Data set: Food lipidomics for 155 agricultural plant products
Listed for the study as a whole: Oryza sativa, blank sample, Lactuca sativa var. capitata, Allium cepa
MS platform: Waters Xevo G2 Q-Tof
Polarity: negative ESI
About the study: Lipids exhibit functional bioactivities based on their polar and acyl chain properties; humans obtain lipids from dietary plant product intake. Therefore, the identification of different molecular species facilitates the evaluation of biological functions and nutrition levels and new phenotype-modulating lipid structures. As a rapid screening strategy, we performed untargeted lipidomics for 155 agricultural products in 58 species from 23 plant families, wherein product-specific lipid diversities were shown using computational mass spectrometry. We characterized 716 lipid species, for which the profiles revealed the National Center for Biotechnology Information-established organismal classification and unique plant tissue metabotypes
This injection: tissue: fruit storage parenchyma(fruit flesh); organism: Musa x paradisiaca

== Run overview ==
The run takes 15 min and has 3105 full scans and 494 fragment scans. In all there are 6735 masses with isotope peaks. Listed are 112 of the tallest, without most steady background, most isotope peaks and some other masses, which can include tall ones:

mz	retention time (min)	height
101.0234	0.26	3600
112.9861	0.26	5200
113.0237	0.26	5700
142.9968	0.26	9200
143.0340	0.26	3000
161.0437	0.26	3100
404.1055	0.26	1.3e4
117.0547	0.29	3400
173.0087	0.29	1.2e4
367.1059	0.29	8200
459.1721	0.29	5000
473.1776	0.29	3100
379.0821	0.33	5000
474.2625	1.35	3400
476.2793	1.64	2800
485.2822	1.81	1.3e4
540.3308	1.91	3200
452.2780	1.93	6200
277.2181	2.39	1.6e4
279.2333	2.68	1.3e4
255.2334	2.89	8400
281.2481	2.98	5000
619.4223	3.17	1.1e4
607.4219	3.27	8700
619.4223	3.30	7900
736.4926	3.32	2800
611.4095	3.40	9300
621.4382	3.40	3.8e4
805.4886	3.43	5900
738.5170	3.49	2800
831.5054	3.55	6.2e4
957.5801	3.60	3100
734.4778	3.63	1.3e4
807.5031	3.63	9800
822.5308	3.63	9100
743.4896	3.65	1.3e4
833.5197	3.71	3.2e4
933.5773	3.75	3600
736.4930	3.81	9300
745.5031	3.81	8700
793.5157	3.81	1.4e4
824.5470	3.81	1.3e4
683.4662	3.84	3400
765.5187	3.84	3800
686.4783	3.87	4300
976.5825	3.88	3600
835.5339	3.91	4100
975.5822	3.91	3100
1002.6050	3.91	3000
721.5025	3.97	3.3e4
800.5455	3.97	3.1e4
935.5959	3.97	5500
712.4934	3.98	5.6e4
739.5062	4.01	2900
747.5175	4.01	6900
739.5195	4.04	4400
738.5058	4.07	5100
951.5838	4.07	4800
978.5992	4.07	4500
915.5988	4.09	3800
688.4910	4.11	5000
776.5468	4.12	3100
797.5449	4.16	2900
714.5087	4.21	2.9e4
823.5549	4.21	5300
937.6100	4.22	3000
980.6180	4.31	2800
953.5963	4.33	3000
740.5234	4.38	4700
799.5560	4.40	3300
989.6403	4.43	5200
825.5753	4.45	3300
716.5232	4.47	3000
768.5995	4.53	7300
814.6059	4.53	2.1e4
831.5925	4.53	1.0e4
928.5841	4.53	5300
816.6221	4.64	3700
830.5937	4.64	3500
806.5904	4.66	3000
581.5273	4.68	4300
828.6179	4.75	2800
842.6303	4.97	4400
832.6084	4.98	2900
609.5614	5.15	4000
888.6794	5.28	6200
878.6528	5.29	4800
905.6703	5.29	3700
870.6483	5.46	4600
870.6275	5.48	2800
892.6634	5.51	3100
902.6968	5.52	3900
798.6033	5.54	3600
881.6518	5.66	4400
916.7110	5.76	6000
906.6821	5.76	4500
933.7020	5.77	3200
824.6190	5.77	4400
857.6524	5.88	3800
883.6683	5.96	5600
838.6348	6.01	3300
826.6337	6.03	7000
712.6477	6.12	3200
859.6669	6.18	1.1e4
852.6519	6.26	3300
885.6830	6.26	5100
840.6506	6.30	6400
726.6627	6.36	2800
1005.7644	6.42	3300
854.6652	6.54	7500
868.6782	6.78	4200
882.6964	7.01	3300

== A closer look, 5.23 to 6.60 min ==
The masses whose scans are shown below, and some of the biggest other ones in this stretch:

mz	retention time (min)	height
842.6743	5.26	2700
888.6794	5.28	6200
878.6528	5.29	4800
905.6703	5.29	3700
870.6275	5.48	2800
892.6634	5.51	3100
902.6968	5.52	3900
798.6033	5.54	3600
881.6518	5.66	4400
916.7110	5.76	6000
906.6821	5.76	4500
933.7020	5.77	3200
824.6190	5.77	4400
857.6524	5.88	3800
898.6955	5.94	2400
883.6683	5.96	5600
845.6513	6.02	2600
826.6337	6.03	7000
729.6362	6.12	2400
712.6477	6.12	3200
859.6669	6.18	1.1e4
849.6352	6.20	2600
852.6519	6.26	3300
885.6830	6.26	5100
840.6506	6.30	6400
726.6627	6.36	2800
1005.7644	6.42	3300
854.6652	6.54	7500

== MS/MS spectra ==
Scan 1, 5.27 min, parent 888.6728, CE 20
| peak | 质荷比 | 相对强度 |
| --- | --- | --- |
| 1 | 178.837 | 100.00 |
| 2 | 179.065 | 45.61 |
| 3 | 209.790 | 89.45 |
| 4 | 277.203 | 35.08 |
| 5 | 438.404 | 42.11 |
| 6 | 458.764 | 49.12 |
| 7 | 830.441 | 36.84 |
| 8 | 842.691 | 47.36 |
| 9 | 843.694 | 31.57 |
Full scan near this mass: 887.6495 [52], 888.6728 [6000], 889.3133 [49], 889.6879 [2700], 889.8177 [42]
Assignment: Tentative composition C49H95NO10P-. Some main peaks are unassigned, so the spectrum may be mixed.

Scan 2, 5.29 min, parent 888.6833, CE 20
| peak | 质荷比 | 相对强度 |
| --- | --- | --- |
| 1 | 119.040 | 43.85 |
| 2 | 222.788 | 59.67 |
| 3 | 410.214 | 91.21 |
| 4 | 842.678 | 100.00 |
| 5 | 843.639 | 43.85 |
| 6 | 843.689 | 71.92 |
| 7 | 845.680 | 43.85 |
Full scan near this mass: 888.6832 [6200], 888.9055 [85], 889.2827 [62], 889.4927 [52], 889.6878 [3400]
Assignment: Tentative composition C49H94NO12-.

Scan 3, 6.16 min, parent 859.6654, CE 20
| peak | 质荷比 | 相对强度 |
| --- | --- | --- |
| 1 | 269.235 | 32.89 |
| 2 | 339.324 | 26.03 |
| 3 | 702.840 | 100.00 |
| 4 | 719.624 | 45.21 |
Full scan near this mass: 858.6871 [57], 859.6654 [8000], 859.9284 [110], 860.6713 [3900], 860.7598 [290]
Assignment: Tentative composition C52H91O9-. A better scan would help confirm this.

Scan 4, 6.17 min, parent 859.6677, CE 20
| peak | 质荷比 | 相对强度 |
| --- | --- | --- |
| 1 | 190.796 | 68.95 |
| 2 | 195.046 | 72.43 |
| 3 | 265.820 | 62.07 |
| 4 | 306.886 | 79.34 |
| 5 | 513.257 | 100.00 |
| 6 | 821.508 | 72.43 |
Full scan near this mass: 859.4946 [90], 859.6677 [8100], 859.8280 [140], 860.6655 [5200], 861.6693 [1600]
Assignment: Tentative composition C52H91O9-. A better scan would help confirm this. Some main peaks are unassigned, so the spectrum may be mixed.

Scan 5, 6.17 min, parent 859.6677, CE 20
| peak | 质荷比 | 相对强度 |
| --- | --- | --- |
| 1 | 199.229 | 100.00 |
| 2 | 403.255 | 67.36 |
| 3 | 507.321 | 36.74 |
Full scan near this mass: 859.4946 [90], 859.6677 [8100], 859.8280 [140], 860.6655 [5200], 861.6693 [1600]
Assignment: Tentative composition C52H91O9-. A better scan would help confirm this. Some main peaks are unassigned, so the spectrum may be mixed.

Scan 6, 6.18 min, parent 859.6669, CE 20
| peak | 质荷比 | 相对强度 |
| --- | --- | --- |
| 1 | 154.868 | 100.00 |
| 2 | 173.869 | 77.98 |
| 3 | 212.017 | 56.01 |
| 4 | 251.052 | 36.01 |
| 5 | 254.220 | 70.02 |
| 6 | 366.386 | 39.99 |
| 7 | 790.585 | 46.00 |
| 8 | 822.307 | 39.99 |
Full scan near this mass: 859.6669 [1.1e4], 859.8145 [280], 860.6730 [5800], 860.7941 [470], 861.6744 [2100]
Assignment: Tentative composition C52H91O9-. A better scan would help confirm this. Some main peaks are unassigned, so the spectrum may be mixed.

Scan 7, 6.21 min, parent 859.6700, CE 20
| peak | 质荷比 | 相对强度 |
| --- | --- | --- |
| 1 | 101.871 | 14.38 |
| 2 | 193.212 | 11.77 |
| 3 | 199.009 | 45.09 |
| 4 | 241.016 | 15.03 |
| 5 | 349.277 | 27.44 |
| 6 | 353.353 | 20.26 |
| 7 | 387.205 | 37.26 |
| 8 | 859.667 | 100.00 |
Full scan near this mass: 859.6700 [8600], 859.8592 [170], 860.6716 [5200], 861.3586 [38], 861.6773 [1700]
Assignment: Tentative composition C52H91O9-. A better scan would help confirm this.

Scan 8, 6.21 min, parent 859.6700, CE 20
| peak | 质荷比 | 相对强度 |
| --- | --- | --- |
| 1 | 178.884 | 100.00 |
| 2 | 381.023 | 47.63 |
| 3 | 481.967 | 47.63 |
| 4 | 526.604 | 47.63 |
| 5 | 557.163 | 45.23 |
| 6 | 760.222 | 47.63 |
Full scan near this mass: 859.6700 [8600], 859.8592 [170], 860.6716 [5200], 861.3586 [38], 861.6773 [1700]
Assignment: Tentative composition C52H91O9-. A better scan would help confirm this.

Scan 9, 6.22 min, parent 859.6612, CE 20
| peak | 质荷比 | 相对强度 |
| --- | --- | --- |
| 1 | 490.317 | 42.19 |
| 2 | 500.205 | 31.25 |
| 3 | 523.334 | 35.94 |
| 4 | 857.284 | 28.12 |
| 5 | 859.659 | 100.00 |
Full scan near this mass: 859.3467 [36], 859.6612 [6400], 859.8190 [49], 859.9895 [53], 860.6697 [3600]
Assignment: Tentative composition C52H91O9-. A better scan would help confirm this.

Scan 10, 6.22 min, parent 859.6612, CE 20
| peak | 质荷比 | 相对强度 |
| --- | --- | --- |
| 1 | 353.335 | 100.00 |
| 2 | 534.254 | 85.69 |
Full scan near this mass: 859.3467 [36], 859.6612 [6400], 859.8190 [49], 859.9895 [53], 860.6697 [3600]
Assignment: Tentative composition C52H91O9-. A better scan would help confirm this.

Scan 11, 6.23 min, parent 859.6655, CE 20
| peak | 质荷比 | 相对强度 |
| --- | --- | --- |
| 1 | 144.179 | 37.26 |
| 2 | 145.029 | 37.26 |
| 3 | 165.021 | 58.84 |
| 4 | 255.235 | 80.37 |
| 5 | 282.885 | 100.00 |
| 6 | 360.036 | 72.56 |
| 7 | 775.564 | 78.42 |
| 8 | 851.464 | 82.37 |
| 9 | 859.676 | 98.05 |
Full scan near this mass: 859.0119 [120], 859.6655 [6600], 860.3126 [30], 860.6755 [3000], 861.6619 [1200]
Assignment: Tentative composition C52H91O9-. A better scan would help confirm this. Some main peaks are unassigned, so the spectrum may be mixed.

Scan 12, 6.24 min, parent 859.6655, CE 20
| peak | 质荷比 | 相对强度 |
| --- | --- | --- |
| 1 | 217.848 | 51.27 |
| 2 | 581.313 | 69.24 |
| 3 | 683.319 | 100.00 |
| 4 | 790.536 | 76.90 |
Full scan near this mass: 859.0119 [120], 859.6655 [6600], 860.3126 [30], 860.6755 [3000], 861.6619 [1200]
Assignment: Tentative composition C52H91O9-. A better scan would help confirm this. Some main peaks are unassigned, so the spectrum may be mixed.

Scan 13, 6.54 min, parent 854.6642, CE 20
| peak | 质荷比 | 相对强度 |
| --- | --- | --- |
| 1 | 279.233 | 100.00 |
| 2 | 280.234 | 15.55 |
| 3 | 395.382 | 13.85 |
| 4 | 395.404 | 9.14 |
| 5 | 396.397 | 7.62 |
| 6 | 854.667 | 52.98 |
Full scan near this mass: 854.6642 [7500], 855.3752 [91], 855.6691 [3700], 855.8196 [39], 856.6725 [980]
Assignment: Likely formula C49H94NO8P ([M-H]-, ion C49H93NO8P-). A better scan would help confirm this. Confidence 0.93.
Annotated peaks: 854.667 C49H93NO8P- (precursor); 279.233 C18H31O2-

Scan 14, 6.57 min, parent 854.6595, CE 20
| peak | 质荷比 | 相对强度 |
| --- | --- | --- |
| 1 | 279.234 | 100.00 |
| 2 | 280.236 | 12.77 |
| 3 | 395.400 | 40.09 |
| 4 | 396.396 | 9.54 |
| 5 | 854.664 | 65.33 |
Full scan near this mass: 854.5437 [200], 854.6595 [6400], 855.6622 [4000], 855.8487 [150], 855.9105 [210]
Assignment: Likely formula C49H94NO8P ([M-H]-, ion C49H93NO8P-). A better scan would help confirm this. Confidence 0.88.
Annotated peaks: 854.664 C49H93NO8P- (precursor); 279.234 C18H31O2-

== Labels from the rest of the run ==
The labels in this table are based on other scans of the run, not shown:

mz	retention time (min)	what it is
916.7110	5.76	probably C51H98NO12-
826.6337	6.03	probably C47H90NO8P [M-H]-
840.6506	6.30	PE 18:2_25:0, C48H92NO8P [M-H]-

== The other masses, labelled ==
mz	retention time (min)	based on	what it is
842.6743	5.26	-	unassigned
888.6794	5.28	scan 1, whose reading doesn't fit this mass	unassigned
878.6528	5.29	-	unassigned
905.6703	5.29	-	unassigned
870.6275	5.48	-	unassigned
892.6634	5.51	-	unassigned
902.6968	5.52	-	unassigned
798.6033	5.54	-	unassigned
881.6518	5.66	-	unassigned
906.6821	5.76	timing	probably [M+Cl]- of the molecule that gives 916.7110 (C50H97NO10)
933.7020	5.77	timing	probably [M+NO3]- of the molecule that gives 916.7110 (C50H97NO10)
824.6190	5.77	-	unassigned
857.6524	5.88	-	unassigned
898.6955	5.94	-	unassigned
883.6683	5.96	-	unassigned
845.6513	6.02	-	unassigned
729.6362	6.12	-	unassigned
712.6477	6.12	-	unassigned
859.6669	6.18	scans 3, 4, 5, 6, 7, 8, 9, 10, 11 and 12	tentatively C52H91O9-
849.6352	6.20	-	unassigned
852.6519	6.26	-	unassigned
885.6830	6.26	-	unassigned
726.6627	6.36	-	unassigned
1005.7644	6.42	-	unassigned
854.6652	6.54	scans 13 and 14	probably C49H94NO8P [M-H]-

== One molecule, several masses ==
- At 5.76 min, 3 masses probably come from one molecule, C50H97NO10: 916.7110 [M+HCOO]-, 906.6821 [M+Cl]- and 933.7020 [M+NO3]-.